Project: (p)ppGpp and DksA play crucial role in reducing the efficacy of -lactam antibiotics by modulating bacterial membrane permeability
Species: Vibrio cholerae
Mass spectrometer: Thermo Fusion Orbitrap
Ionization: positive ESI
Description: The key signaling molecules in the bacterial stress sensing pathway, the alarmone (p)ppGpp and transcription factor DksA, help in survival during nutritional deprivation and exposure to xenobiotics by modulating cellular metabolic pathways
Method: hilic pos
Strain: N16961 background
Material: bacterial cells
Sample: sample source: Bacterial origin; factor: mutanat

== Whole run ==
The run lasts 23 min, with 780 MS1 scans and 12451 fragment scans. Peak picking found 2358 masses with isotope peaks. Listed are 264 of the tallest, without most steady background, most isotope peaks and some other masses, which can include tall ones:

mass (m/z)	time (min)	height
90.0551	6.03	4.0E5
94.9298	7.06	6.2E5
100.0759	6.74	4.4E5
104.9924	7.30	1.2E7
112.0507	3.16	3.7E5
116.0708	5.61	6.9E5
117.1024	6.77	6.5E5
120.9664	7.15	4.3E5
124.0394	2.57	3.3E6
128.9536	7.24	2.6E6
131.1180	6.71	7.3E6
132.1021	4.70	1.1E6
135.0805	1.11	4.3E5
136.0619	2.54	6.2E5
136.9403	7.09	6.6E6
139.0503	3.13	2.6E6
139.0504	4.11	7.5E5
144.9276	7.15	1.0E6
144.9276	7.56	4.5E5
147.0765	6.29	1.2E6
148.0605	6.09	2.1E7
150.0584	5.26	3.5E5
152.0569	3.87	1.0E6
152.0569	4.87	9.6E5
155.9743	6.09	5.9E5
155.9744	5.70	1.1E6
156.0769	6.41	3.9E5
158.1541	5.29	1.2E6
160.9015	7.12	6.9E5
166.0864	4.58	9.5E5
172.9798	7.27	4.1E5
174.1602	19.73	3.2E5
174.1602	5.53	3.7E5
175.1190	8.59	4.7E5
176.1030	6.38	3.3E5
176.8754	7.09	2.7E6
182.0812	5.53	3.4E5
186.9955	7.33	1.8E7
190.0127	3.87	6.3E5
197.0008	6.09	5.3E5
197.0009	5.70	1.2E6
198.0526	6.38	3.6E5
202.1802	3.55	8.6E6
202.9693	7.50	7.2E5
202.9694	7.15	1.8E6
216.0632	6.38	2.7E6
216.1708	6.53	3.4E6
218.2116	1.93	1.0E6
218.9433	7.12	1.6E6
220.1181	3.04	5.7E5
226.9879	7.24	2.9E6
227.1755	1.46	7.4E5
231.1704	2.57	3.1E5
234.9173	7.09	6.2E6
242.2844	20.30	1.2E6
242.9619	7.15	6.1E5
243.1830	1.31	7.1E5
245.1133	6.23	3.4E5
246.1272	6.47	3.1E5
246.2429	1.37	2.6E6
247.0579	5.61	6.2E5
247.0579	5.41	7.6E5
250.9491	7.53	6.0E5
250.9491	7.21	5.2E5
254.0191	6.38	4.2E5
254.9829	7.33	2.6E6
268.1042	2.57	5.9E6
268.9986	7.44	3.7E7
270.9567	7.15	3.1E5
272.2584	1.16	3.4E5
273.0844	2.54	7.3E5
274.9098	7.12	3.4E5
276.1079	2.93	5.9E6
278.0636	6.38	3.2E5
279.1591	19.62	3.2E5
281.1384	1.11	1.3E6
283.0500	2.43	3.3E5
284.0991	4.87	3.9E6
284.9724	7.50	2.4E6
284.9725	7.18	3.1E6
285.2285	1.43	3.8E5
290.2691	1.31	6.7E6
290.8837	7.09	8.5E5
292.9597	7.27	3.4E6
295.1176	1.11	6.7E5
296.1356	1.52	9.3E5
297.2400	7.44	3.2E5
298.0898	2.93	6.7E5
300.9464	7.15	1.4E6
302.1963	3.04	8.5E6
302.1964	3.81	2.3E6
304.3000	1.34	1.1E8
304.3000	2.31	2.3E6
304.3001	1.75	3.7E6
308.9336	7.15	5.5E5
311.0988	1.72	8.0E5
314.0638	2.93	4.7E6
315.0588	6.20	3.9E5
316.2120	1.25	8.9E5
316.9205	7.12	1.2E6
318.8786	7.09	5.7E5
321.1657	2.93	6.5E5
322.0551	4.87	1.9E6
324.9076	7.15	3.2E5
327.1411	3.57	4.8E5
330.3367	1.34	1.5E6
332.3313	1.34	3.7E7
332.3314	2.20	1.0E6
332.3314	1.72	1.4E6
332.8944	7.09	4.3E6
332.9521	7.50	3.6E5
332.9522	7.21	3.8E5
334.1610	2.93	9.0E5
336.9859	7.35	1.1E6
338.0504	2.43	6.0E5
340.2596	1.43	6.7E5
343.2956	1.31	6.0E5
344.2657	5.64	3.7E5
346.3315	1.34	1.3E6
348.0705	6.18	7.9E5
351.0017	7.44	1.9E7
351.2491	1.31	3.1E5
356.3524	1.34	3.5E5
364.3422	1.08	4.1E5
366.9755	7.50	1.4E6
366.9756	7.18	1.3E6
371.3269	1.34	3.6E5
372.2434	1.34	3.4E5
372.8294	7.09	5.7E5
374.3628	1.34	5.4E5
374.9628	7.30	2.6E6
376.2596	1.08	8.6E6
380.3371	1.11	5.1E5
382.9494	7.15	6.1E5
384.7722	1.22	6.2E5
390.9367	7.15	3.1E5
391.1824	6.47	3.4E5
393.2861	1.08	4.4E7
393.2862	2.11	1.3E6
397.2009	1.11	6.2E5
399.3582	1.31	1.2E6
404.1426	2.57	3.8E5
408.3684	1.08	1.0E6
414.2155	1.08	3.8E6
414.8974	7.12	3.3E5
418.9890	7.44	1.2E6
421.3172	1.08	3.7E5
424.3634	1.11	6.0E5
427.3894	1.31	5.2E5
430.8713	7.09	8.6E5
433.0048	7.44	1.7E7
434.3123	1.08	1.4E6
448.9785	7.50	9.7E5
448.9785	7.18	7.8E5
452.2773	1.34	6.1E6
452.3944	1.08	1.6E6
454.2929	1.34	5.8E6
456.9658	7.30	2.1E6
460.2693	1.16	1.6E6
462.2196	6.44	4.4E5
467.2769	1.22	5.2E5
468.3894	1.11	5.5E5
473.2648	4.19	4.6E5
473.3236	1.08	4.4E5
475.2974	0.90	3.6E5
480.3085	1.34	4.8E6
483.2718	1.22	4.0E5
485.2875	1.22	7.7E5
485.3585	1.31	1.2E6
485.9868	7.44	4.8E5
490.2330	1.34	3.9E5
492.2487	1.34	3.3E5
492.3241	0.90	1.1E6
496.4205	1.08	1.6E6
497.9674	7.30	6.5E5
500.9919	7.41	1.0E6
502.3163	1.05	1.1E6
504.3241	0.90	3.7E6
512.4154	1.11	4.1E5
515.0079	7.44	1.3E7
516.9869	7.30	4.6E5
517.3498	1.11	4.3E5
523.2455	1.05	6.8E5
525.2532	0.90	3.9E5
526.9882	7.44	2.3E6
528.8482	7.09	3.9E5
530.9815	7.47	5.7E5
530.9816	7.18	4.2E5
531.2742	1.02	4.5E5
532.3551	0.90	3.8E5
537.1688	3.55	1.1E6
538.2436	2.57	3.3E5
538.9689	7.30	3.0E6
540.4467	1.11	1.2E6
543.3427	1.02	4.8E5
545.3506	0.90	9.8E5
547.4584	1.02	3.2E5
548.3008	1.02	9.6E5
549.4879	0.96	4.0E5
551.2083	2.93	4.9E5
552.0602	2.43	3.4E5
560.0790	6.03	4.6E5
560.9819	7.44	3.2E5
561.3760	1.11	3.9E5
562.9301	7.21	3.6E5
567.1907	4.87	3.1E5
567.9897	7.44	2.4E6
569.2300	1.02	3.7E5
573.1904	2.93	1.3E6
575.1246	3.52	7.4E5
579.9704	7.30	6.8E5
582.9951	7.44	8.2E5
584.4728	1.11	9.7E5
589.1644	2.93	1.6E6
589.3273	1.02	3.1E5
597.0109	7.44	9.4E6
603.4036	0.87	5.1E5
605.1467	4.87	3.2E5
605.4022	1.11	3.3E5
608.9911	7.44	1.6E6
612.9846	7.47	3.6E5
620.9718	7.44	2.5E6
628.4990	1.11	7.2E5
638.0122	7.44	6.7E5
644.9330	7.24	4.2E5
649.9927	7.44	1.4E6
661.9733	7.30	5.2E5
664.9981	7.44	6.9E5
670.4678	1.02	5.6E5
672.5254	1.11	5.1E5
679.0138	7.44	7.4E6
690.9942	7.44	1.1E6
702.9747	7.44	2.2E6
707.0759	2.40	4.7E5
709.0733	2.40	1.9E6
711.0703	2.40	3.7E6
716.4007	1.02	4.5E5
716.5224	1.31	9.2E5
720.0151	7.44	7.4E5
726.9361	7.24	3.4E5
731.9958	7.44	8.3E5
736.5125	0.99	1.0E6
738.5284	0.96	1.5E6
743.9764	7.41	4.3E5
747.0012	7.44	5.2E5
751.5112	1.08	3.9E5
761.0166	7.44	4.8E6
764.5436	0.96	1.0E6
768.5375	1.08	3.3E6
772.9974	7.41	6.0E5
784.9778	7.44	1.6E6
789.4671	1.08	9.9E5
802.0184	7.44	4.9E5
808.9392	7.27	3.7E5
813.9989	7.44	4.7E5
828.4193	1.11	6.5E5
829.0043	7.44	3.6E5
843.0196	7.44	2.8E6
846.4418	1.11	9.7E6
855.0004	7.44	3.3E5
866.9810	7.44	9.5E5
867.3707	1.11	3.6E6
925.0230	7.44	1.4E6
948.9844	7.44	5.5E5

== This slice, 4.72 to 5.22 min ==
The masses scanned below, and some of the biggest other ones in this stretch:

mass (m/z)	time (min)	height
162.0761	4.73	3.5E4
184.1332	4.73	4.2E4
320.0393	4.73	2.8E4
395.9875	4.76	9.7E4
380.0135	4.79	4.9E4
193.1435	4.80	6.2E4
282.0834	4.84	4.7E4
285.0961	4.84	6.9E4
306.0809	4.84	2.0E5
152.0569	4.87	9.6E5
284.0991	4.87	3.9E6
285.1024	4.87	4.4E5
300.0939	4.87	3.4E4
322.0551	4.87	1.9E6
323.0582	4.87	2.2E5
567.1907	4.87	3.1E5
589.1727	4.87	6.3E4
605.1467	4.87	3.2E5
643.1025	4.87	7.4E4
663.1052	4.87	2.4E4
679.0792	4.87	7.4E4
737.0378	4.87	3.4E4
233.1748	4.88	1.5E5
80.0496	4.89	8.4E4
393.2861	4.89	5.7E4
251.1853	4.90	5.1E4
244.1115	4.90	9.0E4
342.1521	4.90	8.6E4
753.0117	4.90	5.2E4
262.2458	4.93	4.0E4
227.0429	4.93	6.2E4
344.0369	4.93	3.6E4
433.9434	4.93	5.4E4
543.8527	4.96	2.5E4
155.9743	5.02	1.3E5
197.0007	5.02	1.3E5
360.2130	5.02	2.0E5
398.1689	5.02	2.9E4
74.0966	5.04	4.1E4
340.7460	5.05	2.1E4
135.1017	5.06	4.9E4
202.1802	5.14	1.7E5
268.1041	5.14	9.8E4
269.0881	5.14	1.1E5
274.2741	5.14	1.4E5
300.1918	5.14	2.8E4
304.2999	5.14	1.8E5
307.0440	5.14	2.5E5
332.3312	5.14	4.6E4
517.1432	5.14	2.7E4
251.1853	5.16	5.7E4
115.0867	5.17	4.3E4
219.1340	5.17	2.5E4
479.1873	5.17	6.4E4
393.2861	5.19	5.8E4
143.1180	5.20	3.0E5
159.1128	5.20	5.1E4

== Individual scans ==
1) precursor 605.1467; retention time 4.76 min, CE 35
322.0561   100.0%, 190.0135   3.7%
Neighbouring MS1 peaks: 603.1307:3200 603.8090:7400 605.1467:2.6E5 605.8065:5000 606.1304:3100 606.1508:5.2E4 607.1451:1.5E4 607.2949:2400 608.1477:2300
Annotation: Ion formula C20H26KN10O10+; adduct and structure open. Another ion of the same compound would help confirm this.

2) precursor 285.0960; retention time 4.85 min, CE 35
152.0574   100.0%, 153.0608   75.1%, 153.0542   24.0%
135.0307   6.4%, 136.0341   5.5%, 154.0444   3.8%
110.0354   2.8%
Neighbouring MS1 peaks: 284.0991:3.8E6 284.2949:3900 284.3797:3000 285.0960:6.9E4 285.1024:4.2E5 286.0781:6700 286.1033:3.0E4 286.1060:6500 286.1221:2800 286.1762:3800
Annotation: Unassigned. The spectrum may be mixed.

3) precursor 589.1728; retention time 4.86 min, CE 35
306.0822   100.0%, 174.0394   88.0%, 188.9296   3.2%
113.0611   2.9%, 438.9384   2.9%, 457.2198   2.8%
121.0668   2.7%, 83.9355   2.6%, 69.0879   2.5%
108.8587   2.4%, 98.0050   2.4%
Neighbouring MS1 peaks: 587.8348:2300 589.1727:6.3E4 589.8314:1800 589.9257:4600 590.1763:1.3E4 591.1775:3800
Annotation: Appears at about the same time as scan 1, and the two masses fit one molecule, C20H26N10O10, as [M+K]+ there and [M+Na]+ here. From this scan alone: [2M+Na]+ of C10H13N5O5; a weak lead is Guanosine, Nc1nc2c(ncn2C2OC(CO)C(O)C2O)c(=O)[nH]1 or something close to it. Another ion of the same compound would help confirm this.
Assigned peaks:
174.0394 C5H5N5NaO+

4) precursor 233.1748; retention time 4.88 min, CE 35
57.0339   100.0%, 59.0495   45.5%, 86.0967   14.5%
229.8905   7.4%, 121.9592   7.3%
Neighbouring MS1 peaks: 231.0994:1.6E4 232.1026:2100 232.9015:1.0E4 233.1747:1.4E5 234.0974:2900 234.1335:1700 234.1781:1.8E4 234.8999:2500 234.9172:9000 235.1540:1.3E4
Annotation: Not annotated.

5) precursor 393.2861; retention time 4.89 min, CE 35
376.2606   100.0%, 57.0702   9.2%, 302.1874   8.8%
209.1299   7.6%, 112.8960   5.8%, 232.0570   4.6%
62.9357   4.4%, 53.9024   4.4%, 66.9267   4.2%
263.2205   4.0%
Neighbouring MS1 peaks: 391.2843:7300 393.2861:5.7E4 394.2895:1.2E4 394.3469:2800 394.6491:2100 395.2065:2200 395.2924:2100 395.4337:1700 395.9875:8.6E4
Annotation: [M+NH4]+ of C21H33N3O3; a weak lead is CC(C)(C)C(=O)Nc1cc(NC(=O)C(C)(C)C)cc(NC(=O)C(C)(C)C)c1 or something close to it. Likely class: Benzene and substituted derivatives.
Possible structures for C21H33N3O3 [M+NH4]+ (probability):
0.36 CC(C)(C)C(=O)Nc1cc(NC(=O)C(C)(C)C)cc(NC(=O)C(C)(C)C)c1
0.64 other
Assigned peaks:
57.0702 C4H9+
209.1299 C11H17N2O2+
376.2606 C21H34N3O3+

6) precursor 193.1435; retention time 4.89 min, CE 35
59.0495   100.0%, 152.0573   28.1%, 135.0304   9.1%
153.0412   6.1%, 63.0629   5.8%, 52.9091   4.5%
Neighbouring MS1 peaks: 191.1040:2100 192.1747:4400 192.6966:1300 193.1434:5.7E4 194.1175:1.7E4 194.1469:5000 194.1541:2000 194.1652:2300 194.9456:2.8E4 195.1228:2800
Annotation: C9H21O4+; most likely C9H20O4 as [M+H]+. No structure assigned. Likely class: Organooxygen compounds.
Possible structures for C9H20O4 [M+H]+ (probability):
0.09 2-[2-(2-hydroxypropoxy)propoxy]propan-1-ol, CC(O)COC(C)COC(C)CO
0.04 1-[2-(2-hydroxypropoxy)propoxy]propan-2-ol, CC(O)COCC(C)OCC(C)O
0.87 other
Assigned peaks:
59.0495 C3H7O+

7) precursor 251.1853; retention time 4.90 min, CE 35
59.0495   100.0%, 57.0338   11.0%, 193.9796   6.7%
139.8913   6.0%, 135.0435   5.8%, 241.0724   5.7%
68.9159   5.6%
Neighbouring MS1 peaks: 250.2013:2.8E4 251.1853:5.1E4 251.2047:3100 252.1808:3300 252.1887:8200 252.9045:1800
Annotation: Tentatively Tetrapropylene glycol, CC(O)COC(C)COC(C)COC(C)CO (C12H26O5, [M+H]+). Likely class: Organooxygen compounds.
Possible structures for C12H26O5 [M+H]+ (probability):
0.65 Tetrapropylene glycol, CC(O)COC(C)COC(C)COC(C)CO
0.05 CC(O)COC(C)COCC(C)OCC(C)O
0.30 other
Assigned peaks:
57.0338 C3H5O+
59.0495 C3H7O+

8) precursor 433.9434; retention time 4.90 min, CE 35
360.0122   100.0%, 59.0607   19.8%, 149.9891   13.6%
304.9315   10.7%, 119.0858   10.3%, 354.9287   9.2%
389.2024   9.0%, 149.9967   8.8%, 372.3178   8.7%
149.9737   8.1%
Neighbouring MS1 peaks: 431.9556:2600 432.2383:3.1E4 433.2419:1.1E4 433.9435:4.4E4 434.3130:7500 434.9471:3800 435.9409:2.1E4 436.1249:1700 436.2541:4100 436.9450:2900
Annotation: No annotation.

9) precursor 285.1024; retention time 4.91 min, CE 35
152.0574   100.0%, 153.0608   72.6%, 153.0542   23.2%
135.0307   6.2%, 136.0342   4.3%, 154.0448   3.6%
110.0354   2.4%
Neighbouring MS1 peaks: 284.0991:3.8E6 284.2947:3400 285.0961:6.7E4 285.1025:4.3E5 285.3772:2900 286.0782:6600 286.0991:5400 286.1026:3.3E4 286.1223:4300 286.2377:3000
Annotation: C10H14N5O5+; most likely C10H13N5O5 as [M+H]+. No structure assigned. The selected precursor is its M+1 isotope peak.

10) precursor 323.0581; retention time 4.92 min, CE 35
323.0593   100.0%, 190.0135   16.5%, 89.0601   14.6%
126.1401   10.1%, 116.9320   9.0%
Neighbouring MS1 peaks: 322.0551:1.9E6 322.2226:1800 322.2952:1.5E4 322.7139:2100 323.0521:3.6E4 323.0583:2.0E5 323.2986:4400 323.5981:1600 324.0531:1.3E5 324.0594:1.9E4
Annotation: Reads as inorganic or metal-containing ion. This scan alone may not settle the call.

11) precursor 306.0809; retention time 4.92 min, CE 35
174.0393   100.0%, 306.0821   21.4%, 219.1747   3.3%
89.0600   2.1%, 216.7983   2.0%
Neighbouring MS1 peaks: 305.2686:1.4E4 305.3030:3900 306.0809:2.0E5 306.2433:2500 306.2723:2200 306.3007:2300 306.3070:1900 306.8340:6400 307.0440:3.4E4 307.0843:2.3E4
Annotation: Comes out with scan 3, and together they fit one molecule, C10H13N5O5, as [2M+Na]+ there and [M+Na]+ here. [M+Na]+ of C10H13N5O5; a weak lead is Guanosine, Nc1nc2c(ncn2C2OC(CO)C(O)C2O)c(=O)[nH]1 or something close to it. This scan alone may not settle the call.
Possible structures for C10H13N5O5 [M+Na]+ (probability):
0.28 Guanosine, Nc1nc2c(ncn2C2OC(CO)C(O)C2O)c(=O)[nH]1
0.72 other
Assigned peaks:
174.0393 C5H5N5NaO+
306.0821 C10H13N5NaO5+ (precursor)

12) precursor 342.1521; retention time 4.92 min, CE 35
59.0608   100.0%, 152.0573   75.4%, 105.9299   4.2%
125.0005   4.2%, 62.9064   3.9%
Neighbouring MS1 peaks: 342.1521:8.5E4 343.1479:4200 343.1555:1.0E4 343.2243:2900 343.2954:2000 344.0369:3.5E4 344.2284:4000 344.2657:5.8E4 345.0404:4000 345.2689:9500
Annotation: No annotation.

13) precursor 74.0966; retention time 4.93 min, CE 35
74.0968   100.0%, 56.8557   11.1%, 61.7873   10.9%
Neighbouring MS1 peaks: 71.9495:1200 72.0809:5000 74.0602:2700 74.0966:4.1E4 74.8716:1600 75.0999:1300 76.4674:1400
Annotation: Ion formula C4H12N+; adduct and structure open. This scan alone may not settle the call.

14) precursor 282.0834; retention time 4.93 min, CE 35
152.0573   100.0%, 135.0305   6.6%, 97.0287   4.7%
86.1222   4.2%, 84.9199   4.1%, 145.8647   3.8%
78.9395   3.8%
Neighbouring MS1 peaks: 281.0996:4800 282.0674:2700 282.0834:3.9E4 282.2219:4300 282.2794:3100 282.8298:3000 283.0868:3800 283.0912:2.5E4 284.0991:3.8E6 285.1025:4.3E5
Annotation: C10H12N5O5+; most likely C10H11N5O5 as [M+H]+. No structure assigned.
Possible structures for C10H11N5O5 [M+H]+ (probability):
0.10 N=C1N=C2C(=NCN2C(C=O)OC(C=O)CO)C(=O)N1
0.08 Nc1nc2c(ncn2C2OC(C=O)C(O)C2O)c(=O)[nH]1
0.82 other
Assigned peaks:
97.0287 C5H5O2+
135.0305 C5H3N4O+
152.0573 C5H6N5O+

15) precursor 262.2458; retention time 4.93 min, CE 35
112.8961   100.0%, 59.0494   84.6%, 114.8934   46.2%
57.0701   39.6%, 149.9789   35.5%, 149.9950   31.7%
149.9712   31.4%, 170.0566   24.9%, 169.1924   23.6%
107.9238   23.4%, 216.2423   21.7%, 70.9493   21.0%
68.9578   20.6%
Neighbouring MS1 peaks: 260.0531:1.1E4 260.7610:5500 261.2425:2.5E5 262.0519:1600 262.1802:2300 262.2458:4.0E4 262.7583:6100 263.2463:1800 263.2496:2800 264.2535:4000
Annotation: Ion formula C15H33O3+; adduct and structure open. The selected precursor is its M+1 isotope peak.

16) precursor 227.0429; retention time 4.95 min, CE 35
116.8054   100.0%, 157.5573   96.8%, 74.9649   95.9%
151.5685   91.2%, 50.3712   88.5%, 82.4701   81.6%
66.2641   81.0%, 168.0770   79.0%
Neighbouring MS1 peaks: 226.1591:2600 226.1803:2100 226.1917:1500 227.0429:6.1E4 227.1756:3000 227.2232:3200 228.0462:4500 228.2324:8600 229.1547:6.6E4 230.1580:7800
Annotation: Ion formula C7H12KN2O4+; adduct and structure open. Another ion of the same compound would help confirm this. Some main peaks are unassigned, so the spectrum may be mixed.

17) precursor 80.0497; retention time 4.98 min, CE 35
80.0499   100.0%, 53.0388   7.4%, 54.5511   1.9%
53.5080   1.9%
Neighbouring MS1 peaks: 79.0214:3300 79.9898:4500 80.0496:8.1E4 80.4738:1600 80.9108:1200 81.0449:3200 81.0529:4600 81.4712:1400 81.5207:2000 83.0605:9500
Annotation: Ion formula C5H6N+; adduct and structure open. This scan alone may not settle the call.
Assigned peaks:
53.0388 C4H5+
80.0499 C5H6N+ (precursor)

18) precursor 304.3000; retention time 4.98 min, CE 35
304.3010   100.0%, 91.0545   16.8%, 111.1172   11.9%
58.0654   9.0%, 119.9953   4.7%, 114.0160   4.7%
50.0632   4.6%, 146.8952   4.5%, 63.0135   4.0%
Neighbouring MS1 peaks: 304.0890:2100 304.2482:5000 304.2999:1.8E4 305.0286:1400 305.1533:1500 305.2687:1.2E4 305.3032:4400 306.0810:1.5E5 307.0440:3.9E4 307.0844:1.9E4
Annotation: Ion formula C21H38N+; adduct and structure open. Likely class: Benzene and substituted derivatives.
Assigned peaks:
58.0654 C3H8N+
91.0545 C7H7+
111.1172 C8H15+
304.3010 C21H38N+ (precursor)

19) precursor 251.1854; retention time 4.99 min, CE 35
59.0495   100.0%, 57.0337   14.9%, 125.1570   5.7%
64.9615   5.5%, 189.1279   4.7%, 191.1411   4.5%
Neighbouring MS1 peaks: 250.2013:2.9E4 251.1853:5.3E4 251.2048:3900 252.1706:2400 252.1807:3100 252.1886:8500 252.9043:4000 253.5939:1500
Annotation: Tentatively Tetrapropylene glycol, CC(O)COC(C)COC(C)COC(C)CO (C12H26O5, [M+H]+).
Possible structures for C12H26O5 [M+H]+ (probability):
0.65 Tetrapropylene glycol, CC(O)COC(C)COC(C)COC(C)CO
0.06 CC(O)COC(C)COCC(C)OCC(C)O
0.29 other
Assigned peaks:
57.0337 C3H5O+
59.0495 C3H7O+

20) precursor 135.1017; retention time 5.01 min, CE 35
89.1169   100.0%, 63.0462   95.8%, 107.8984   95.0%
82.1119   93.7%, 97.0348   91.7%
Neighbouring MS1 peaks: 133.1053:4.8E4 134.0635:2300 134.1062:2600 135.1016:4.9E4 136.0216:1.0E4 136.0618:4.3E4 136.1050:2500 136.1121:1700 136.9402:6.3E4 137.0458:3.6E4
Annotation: Tentative composition C6H15O3+. Some main peaks are unassigned, so the spectrum may be mixed.

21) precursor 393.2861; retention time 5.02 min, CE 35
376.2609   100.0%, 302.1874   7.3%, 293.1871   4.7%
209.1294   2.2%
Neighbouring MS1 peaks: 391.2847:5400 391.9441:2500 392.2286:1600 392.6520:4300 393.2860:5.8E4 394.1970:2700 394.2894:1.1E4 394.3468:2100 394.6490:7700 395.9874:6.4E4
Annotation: Tentatively CC(C)(C)C(=O)Nc1cc(NC(=O)C(C)(C)C)cc(NC(=O)C(C)(C)C)c1 (C21H33N3O3, [M+NH4]+). Likely class: Benzene and substituted derivatives.
Possible structures for C21H33N3O3 [M+NH4]+ (probability):
0.66 CC(C)(C)C(=O)Nc1cc(NC(=O)C(C)(C)C)cc(NC(=O)C(C)(C)C)c1
0.05 N-[3,5-bis(2-methylbutanoylamino)phenyl]-2-methylbutanamide, CCC(C)C(=O)Nc1cc(NC(=O)C(C)CC)cc(NC(=O)C(C)CC)c1
0.29 other
Assigned peaks:
293.1871 C16H25N2O3+
376.2609 C21H34N3O3+

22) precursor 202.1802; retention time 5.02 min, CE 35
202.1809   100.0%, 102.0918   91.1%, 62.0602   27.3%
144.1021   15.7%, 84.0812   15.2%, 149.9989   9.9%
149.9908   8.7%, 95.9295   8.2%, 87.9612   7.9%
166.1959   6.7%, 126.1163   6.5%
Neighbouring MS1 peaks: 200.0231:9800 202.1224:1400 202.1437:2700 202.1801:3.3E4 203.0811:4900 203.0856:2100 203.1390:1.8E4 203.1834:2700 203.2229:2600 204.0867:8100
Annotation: Tentatively 4-Hydroxy-1-(2-hydroxyethyl)-2,2,6,6-tetramethylpiperidine, CC1(C)CC(O)CC(C)(C)N1CCO (C11H23NO2, [M+H]+).
Possible structures for C11H23NO2 [M+H]+ (probability):
0.64 4-Hydroxy-1-(2-hydroxyethyl)-2,2,6,6-tetramethylpiperidine, CC1(C)CC(O)CC(C)(C)N1CCO
0.04 1-(2-hydroxyethyl)-2,2,5,6-tetramethylpiperidin-4-ol, CC1C(O)CC(C)(C)N(CCO)C1C
0.32 other
Assigned peaks:
62.0602 C2H8NO+
84.0812 C5H10N+
102.0918 C5H12NO+
144.1021 C7H14NO2+
202.1809 C11H24NO2+ (precursor)

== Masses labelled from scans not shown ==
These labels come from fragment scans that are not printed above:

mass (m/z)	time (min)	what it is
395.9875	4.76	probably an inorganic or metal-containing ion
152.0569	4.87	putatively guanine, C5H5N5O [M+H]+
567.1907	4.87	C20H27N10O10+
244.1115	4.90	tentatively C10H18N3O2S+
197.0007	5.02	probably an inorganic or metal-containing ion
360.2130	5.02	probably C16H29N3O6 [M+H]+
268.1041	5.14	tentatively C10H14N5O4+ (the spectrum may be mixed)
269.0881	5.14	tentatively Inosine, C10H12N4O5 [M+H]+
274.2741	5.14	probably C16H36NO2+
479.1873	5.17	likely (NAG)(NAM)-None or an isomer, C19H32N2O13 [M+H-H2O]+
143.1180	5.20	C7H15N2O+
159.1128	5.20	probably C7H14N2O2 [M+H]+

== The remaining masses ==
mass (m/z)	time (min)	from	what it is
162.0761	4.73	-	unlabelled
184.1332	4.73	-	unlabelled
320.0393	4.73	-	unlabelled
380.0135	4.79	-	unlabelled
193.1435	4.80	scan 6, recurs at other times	probably C9H20O4 [M+H]+ (perhaps background, or a peak's tail)
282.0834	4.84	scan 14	probably C10H11N5O5 [M+H]+
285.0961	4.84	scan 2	unlabelled
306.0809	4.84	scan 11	tentatively Guanosine or an isomer, C10H13N5O5 [M+Na]+
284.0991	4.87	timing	probably [M+H]+ of the molecule that gives 306.0809 (tentatively Guanosine or an isomer)
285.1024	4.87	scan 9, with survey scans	probably an isotope peak of 284.0991
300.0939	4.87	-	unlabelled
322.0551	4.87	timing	probably [M+K]+ of the molecule that gives 306.0809 (tentatively Guanosine or an isomer)
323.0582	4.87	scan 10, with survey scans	probably an isotope peak of 322.0551
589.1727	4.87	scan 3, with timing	probably [2M+Na]+ of the molecule that gives 306.0809 (tentatively Guanosine or an isomer)
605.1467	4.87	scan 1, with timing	probably [2M+K]+ of the molecule that gives 306.0809 (tentatively Guanosine or an isomer)
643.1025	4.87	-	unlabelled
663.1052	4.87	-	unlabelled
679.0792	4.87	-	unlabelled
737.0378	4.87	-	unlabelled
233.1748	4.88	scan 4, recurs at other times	unlabelled (perhaps background, or a peak's tail)
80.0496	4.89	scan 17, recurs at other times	probably C5H6N+ (perhaps background, or a peak's tail)
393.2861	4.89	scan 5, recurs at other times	tentatively CC(C)(C)C(=O)Nc1cc(NC(=O)C(C)(C)C)cc(NC(=O)C(C)(C)C)c1 or an isomer, C21H33N3O3 [M+NH4]+, usually a lab contaminant (perhaps background, or a peak's tail)
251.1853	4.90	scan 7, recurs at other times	tentatively Tetrapropylene glycol, C12H26O5 [M+H]+, usually a lab contaminant (perhaps background, or a peak's tail)
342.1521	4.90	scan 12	unlabelled
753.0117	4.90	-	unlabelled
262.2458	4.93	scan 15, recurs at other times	perhaps an isotope peak of C15H33O3+ (perhaps background, or a peak's tail)
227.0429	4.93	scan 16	probably C7H12KN2O4+ (the spectrum may be mixed)
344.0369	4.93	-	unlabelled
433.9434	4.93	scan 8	unlabelled
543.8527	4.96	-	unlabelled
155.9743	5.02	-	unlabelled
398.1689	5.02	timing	probably [M+K]+ of the molecule that gives 360.2130 (C16H29N3O6)
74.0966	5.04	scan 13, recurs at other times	probably C4H12N+ (perhaps background, or a peak's tail)
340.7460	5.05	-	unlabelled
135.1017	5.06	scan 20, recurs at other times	tentatively C6H15O3+ (the spectrum may be mixed) (perhaps background, or a peak's tail)
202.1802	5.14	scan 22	tentatively 4-Hydroxy-1-(2-hydroxyethyl)-2,2,6,6-tetramethylpiperidine, C11H23NO2 [M+H]+, usually a lab contaminant
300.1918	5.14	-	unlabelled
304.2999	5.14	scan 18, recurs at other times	C21H38N+ (perhaps background, or a peak's tail)
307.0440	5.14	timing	probably [M+K]+ of the molecule that gives 269.0881 (tentatively Inosine)
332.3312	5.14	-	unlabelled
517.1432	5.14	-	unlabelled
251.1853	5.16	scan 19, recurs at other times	tentatively Tetrapropylene glycol, C12H26O5 [M+H]+, usually a lab contaminant (perhaps background, or a peak's tail)
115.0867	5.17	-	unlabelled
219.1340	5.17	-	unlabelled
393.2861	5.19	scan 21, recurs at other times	tentatively CC(C)(C)C(=O)Nc1cc(NC(=O)C(C)(C)C)cc(NC(=O)C(C)(C)C)c1, C21H33N3O3 [M+NH4]+, usually a lab contaminant (perhaps background, or a peak's tail)

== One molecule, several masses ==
- At 4.84 min, 5 masses probably come from one molecule, tentatively Guanosine or an isomer (C10H13N5O5): 306.0809 [M+Na]+, 284.0991 [M+H]+, 322.0551 [M+K]+, 589.1727 [2M+Na]+ and 605.1467 [2M+K]+.
- At 5.02 min, 2 masses probably come from one molecule, C16H29N3O6: 360.2130 [M+H]+ and 398.1689 [M+K]+.
- At 5.14 min, 2 masses probably come from one molecule, tentatively Inosine (C10H12N4O5): 269.0881 [M+H]+ and 307.0440 [M+K]+.